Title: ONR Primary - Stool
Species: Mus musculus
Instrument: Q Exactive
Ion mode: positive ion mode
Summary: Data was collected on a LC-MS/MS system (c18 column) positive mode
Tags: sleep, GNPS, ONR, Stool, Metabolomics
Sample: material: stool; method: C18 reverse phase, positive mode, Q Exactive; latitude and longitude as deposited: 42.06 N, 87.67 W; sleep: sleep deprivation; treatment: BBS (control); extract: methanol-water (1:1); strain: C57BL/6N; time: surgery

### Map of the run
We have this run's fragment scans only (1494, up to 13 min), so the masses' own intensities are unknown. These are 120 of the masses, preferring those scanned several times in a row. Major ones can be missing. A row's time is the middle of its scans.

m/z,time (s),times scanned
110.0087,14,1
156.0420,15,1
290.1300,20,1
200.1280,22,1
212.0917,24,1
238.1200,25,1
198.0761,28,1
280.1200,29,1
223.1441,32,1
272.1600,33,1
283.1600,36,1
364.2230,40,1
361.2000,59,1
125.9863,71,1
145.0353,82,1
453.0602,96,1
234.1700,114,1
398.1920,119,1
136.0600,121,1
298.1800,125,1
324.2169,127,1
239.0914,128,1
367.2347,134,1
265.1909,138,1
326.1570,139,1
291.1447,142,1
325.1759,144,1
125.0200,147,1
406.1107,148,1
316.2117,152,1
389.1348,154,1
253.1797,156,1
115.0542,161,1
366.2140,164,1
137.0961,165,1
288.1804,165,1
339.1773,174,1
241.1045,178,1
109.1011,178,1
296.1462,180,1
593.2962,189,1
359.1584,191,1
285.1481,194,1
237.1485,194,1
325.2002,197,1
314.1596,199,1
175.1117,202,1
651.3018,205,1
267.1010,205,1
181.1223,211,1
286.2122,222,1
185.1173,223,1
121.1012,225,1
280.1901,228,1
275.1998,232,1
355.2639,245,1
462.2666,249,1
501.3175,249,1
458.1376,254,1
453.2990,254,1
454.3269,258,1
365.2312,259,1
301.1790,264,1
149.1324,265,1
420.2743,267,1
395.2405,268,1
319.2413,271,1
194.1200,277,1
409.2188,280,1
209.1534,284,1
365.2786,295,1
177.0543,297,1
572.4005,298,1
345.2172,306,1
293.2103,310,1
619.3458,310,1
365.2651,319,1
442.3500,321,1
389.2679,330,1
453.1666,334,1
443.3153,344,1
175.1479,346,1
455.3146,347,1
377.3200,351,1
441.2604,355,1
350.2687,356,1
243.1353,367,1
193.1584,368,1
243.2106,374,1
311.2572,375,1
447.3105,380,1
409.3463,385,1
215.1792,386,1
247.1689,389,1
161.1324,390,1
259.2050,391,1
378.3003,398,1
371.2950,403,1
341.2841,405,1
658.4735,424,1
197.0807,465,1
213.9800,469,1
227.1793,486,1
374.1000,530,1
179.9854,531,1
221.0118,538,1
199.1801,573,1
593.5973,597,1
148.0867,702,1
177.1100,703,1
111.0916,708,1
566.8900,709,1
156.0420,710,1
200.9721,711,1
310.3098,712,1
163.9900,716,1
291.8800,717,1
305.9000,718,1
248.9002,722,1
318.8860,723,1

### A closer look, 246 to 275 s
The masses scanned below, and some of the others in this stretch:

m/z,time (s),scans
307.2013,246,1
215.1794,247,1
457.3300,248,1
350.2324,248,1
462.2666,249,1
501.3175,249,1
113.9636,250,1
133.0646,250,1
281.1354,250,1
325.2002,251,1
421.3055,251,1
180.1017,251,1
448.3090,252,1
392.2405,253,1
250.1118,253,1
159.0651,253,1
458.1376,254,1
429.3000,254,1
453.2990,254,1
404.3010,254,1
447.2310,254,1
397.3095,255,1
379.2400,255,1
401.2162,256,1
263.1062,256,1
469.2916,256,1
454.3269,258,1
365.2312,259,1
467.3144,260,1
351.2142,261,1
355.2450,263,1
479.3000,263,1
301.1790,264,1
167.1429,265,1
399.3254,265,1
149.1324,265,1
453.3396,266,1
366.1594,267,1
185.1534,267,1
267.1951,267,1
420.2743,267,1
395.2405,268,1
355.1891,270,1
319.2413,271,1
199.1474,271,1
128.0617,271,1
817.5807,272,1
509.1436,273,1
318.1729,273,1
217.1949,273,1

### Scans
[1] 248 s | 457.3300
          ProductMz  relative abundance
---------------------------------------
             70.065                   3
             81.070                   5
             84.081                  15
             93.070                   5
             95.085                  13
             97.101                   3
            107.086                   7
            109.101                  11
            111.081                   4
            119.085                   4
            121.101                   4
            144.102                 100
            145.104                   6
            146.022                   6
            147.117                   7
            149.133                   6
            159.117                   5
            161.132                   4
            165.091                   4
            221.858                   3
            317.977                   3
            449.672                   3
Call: Small ions: 159.117 C12H15+, 149.133 C11H17+, 147.117 C11H15+, 144.102 C7H14NO2+, 109.101 C8H13+, 107.086 C8H11+, 95.085 C7H11+, 84.081 C5H10N+. Often a marker: 84.081 (lysine or pipecolate immonium); isomers are possible. No confident formula. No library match.

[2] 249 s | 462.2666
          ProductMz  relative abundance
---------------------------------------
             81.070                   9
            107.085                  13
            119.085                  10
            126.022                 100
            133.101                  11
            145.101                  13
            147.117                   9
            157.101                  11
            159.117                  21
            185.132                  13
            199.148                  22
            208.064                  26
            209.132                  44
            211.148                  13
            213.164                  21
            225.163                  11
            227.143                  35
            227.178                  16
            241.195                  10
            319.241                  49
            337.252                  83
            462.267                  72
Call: Best ion formula, uncertain: C26H40NO4S+. (p = 0.64).
Assigned peaks:
- 81.070 C6H9+
- 107.085 C8H11+
- 119.085 C9H11+
- 126.022 C2H8NO3S+
- 133.101 C10H13+
- 145.101 C11H13+
- 147.117 C11H15+
- 157.101 C12H13+
- 159.117 C12H15+
- 185.132 C14H17+
- 199.148 C15H19+
- 208.064 C7H14NO4S+
- 209.132 C16H17+
- 211.148 C16H19+
- 213.164 C16H21+
- 225.163 C17H21+
- 227.143 C16H19O+
- 241.195 C18H25+
- 319.241 C24H31+
- 337.252 C24H33O+
- 462.267 precursor

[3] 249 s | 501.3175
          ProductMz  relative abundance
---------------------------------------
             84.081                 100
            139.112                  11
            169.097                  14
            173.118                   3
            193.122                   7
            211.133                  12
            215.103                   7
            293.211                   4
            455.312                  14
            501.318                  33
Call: Precursor loses CH2O2 to 455.312. Formula candidates: C25H45N2O8+ 0.78. Top candidate: [M+H]+ of C25H44N2O8. If C25H45N2O8+: assigned ions: 455.312 C24H43N2O6+, 215.103 C9H15N2O4+, 211.133 C12H19O3+, 193.122 C12H17O2+, 169.097 C8H13N2O2+, 139.112 C9H15O+, 84.081 C5H10N+. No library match.

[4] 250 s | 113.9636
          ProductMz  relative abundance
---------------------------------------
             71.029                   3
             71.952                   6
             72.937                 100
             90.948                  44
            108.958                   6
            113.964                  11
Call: Likely iron adduct ion: FeC2H4NO+. (p = 0.97)

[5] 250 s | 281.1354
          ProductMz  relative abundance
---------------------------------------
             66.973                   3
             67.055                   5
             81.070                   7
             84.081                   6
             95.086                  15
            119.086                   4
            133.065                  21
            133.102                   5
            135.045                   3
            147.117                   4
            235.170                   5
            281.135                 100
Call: Small ions: 119.086 C9H11+, 95.086 C7H11+, 84.081 C5H10N+, 81.070 C6H9+, 67.055 C5H7+. Often a marker: 84.081 (lysine or pipecolate immonium); isomers are possible. No confident formula. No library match.

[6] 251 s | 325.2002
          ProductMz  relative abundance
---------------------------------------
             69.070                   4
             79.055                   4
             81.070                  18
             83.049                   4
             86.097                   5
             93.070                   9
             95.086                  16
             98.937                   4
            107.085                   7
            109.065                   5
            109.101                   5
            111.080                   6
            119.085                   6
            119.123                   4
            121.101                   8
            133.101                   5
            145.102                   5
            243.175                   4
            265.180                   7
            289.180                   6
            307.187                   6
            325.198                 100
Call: Precursor loses 2 H2O to 289.180, C2H4O2 to 265.180. Small ions: 145.102 C11H13+, 133.101 C10H13+, 121.101 C9H13+, 119.085 C9H11+, 111.080 C7H11O+, 109.101 C8H13+, 109.065 C7H9O+, 107.085 C8H11+, 95.086 C7H11+, 93.070 C7H9+, 86.097 C5H12N+, 83.049 C5H7O+, 81.070 C6H9+, 79.055 C6H7+, 69.070 C5H9+. Often a marker: 86.097 (leucine or isoleucine immonium); isomers are possible. No confident formula. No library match.

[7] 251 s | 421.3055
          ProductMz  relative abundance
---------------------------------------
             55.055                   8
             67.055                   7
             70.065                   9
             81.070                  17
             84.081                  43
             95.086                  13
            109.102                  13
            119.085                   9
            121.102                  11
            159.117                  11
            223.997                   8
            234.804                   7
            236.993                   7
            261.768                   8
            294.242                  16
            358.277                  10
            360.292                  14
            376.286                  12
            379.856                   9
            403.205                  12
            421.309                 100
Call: Formula candidates: C24H41N2O4+ 0.57. Top candidate: [M+H]+ of C24H40N2O4. If C24H41N2O4+: assigned product ions: 376.286 C23H38NO3+, 294.242 C18H32NO2+, 159.117 C12H15+, 121.102 C9H13+, 119.085 C9H11+, 109.102 C8H13+, 95.086 C7H11+, 84.081 C5H10N+, 81.070 C6H9+, 70.065 C4H8N+, 67.055 C5H7+, 55.055 C4H7+. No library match.

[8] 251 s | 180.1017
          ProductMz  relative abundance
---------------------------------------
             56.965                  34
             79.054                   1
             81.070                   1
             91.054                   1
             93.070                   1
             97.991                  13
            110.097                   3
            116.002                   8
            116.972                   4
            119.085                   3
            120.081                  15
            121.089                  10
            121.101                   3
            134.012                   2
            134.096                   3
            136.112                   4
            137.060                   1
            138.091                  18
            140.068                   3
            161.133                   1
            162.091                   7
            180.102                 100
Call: Ion formula C10H14NO2+; adduct and structure open.

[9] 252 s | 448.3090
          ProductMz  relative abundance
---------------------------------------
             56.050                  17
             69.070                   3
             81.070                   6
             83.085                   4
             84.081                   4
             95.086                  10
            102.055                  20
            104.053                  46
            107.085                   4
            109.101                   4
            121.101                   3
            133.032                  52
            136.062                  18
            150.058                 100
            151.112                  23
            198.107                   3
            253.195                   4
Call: Formula candidates: C23H46NO5S+ 0.62. Top candidate: [M+H]+ of C23H45NO5S. If C23H46NO5S+: fragments: 151.112 C10H15O+, 150.058 C5H12NO2S+, 133.032 C5H9O2S+, 104.053 C4H10NS+, 102.055 C4H8NO2+, 95.086 C7H11+, 84.081 C5H10N+, 83.085 C6H11+, 81.070 C6H9+, 56.050 C3H6N+. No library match.

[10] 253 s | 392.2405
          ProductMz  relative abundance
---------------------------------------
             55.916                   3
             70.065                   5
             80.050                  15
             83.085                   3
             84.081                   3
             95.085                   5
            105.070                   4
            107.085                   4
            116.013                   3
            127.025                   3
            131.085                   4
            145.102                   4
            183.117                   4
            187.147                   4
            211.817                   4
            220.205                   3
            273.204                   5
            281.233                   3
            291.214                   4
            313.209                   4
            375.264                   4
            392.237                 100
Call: Small ions: 145.102 C11H13+, 131.085 C10H11+, 107.085 C8H11+, 105.070 C8H9+, 95.085 C7H11+, 84.081 C5H10N+, 83.085 C6H11+, 80.050 C5H6N+, 70.065 C4H8N+. Often a marker: 84.081 (lysine or pipecolate immonium), 70.065 (proline immonium); isomers are possible. No confident formula. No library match.

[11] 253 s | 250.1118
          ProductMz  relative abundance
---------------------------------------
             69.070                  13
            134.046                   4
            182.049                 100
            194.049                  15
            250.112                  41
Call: Ion formula C11H16N5S+; adduct and structure open. (p = 1.00).
Assigned peaks:
- 69.070 C5H9+
- 182.049 C6H8N5S+
- 194.049 C7H8N5S+
- 250.112 precursor

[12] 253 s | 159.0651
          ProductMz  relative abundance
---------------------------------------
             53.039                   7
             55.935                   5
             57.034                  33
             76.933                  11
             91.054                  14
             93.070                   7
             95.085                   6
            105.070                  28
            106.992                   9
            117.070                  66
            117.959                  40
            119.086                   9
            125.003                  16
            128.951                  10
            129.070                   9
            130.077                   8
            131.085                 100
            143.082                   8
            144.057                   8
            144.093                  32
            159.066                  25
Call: Best ion formula, uncertain: C7H11O4+. This scan alone may not settle the call.

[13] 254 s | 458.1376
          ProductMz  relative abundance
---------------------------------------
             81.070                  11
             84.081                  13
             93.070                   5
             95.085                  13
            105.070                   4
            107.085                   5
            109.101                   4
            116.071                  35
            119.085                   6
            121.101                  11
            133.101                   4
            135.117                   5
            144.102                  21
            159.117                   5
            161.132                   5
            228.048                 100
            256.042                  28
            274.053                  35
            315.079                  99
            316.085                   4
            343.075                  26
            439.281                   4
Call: Formula candidates: C22H24N3O6S+ 0.68. Top candidate: [M+H]+ of C22H23N3O6S. If C22H24N3O6S+: fragments: 343.075 C17H15N2O4S+, 315.079 C16H15N2O3S+, 274.053 C14H12NO3S+, 256.042 C14H10NO2S+, 228.048 C13H10NOS+, 161.132 C12H17+, 159.117 C12H15+, 144.102 C7H14NO2+, 135.117 C10H15+, 133.101 C10H13+, 121.101 C9H13+, 119.085 C9H11+, 116.071 C5H10NO2+, 109.101 C8H13+, 107.085 C8H11+, 105.070 C8H9+, 95.085 C7H11+, 93.070 C7H9+, 84.081 C5H10N+, 81.070 C6H9+. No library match.

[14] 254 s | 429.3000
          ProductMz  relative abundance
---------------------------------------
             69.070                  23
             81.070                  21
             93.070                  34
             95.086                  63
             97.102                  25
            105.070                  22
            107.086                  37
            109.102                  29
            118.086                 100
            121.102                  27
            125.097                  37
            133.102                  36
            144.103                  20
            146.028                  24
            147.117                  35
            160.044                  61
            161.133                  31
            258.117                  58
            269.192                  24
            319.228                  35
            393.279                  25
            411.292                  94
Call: Precursor loses 2 H2O to 393.279. Small ions: 147.117 C11H15+, 133.102 C10H13+, 125.097 C8H13O+, 121.102 C9H13+, 118.086 C5H12NO2+, 109.102 C8H13+, 107.086 C8H11+, 105.070 C8H9+, 97.102 C7H13+, 95.086 C7H11+, 93.070 C7H9+, 81.070 C6H9+, 69.070 C5H9+. No confident formula. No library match.

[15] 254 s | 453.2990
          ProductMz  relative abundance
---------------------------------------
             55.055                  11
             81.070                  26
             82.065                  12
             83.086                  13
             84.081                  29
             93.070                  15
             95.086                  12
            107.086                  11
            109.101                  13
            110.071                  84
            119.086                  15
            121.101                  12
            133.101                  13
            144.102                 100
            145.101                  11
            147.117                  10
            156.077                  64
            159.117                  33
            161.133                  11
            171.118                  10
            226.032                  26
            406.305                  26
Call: Small ions: 161.133 C12H17+, 159.117 C12H15+, 156.077 C6H10N3O2+, 147.117 C11H15+, 145.101 C11H13+, 144.102 C7H14NO2+, 133.101 C10H13+, 121.101 C9H13+, 119.086 C9H11+, 110.071 C5H8N3+, 109.101 C8H13+, 107.086 C8H11+, 95.086 C7H11+, 93.070 C7H9+, 84.081 C5H10N+, 83.086 C6H11+, 82.065 C5H8N+, 81.070 C6H9+, 55.055 C4H7+. Often a marker: 110.071 (histidine immonium), 84.081 (lysine or pipecolate immonium); isomers are possible. No confident formula. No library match.

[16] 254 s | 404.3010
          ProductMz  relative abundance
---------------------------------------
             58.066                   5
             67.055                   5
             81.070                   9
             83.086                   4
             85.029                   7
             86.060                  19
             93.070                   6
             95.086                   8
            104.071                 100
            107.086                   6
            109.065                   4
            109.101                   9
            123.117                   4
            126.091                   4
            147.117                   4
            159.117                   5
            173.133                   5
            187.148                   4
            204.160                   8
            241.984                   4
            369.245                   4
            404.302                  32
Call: Tentatively the lipid CAR 14:0;O2 (C21H41NO6, [M+H]+). This scan alone may not settle the call. (p = 0.51).
Assigned peaks:
- 58.066 C3H8N+
- 67.055 C5H7+
- 81.070 C6H9+
- 83.086 C6H11+
- 85.029 C4H5O2+
- 86.060 C4H8NO+
- 93.070 C7H9+
- 95.086 C7H11+
- 104.071 C4H10NO2+
- 107.086 C8H11+
- 109.101 C8H13+
- 126.091 C7H12NO+
- 147.117 C11H15+
- 159.117 C12H15+
- 173.133 C13H17+
- 187.148 C14H19+
- 204.160 C10H22NO3+
- 404.302 precursor

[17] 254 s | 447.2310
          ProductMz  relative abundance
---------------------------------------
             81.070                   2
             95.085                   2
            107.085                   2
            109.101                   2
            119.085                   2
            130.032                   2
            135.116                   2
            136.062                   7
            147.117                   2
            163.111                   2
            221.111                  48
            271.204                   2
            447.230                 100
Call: Small ions: 136.062 C5H6N5+. Often a marker: 136.062 (protonated adenine); isomers are possible. Formula candidates: C24H35N2O4S+ 0.21. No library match.

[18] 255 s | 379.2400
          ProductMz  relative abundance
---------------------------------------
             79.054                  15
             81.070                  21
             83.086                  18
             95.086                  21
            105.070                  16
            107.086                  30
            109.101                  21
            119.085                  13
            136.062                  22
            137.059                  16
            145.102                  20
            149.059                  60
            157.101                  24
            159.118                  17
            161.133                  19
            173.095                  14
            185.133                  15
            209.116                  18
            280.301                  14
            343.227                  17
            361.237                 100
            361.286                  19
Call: Small ions: 161.133 C12H17+, 157.101 C12H13+, 145.102 C11H13+, 136.062 C5H6N5+, 119.085 C9H11+, 109.101 C8H13+, 107.086 C8H11+, 105.070 C8H9+, 95.086 C7H11+, 83.086 C6H11+, 81.070 C6H9+, 79.054 C6H7+. Often a marker: 136.062 (protonated adenine); isomers are possible. No confident formula. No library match.

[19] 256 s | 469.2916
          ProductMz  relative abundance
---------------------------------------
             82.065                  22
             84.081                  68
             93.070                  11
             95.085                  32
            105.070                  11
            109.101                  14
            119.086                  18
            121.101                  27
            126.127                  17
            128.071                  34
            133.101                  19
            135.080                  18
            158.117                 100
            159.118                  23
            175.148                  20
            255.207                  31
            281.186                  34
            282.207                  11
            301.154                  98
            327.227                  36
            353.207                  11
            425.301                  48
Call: Precursor loses CO2 to 425.301. Small ions: 158.117 C8H16NO2+, 135.080 C9H11O+, 133.101 C10H13+, 128.071 C6H10NO2+, 126.127 C8H16N+, 121.101 C9H13+, 119.086 C9H11+, 109.101 C8H13+, 105.070 C8H9+, 95.085 C7H11+, 93.070 C7H9+, 84.081 C5H10N+, 82.065 C5H8N+. Often a marker: 84.081 (lysine or pipecolate immonium); isomers are possible. Formula candidates: C24H41N2O7+ 0.47. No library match.

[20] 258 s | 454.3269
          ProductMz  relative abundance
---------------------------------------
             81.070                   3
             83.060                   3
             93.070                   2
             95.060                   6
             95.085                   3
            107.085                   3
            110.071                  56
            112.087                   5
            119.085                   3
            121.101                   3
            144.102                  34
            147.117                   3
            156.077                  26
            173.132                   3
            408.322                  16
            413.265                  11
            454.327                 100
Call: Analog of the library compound (CC(CCC(=O)O)C1CCC2C3C(O)CC4CC(NC(Cc5cnc[nH]5)C(=O)O)CCC4(C)C3CCC12C); mass difference -76.0313, -C6H4. Formula C24H43N3O5, [M+H]+. The link is tentative.
Assigned peaks:
- 81.070 C6H9+
- 83.060 C4H7N2+
- 93.070 C7H9+
- 95.060 C5H7N2+
- 95.085 C7H11+
- 107.085 C8H11+
- 110.071 C5H8N3+
- 112.087 C5H10N3+
- 119.085 C9H11+
- 121.101 C9H13+
- 147.117 C11H15+
- 156.077 C6H10N3O2+
- 173.132 C13H17+
- 408.322 C23H42N3O3+
- 454.327 precursor

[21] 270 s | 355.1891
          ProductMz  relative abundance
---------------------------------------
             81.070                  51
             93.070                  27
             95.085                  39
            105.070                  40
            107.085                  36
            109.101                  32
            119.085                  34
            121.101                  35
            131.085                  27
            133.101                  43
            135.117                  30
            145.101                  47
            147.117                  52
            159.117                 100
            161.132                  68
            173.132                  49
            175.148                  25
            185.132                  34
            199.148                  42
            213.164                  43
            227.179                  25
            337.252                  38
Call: Likely formula C20H28O4 ([M+Na]+, ion C20H28NaO4+). (p = 0.78).
Assigned peaks:
- 81.070 C6H9+
- 93.070 C7H9+
- 95.085 C7H11+
- 105.070 C8H9+
- 107.085 C8H11+
- 109.101 C8H13+
- 119.085 C9H11+
- 121.101 C9H13+
- 131.085 C10H11+
- 133.101 C10H13+
- 135.117 C10H15+
- 145.101 C11H13+
- 147.117 C11H15+
- 159.117 C12H15+
- 161.132 C12H17+
- 173.132 C13H17+
- 175.148 C13H19+
- 185.132 C14H17+
- 199.148 C15H19+
- 213.164 C16H21+
- 227.179 C17H23+

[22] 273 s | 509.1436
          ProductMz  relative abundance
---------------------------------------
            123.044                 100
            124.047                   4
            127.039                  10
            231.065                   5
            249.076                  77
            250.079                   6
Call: Best ion formula, uncertain: C27H25O10+. (p = 0.86).
Candidates for C27H24O10 [M+H]+, with the chance of each:
- O=c1oc(CCc2ccc(O)c(O)c2)cc(O)c1Cc1c(O)cc(CCc2ccc(O)c(O)c2)oc1=O (in silico): 18%
- something else: 82%
Assigned peaks:
- 123.044 C7H7O2+
- 127.039 C6H7O3+
- 231.065 C13H11O4+
- 249.076 C13H13O5+

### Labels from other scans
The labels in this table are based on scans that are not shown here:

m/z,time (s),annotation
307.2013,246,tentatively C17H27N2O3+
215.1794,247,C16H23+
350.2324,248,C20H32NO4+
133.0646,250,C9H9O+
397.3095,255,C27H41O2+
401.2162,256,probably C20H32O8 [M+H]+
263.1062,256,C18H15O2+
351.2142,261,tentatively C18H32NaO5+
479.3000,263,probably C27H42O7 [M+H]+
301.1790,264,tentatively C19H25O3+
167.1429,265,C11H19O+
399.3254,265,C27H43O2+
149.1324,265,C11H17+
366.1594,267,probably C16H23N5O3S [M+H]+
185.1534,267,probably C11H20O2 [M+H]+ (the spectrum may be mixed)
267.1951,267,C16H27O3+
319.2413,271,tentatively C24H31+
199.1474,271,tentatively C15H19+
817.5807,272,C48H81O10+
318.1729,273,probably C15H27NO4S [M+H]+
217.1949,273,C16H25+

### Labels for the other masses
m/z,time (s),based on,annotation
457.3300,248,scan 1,no label
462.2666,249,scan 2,tentatively C26H40NO4S+
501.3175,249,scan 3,no label
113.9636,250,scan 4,probably an iron adduct ion
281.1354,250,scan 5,no label
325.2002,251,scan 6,no label
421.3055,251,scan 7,no label
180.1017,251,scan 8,probably C10H14NO2+
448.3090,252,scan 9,no label
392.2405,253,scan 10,no label
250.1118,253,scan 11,C11H16N5S+
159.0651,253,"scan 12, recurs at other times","tentatively C7H11O4+ (perhaps background, or a peak's tail)"
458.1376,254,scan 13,no label
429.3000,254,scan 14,no label
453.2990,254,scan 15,no label
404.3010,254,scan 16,"tentatively CAR 14:0;O2, C21H41NO6 [M+H]+"
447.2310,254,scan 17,no label
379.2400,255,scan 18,no label
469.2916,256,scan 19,no label
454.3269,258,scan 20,probably C24H43N3O5 [M+H]+
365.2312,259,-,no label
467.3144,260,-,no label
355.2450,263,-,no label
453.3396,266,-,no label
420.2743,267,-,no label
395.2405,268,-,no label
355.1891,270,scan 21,probably C20H28O4 [M+Na]+
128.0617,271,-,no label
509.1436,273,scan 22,tentatively C27H25O10+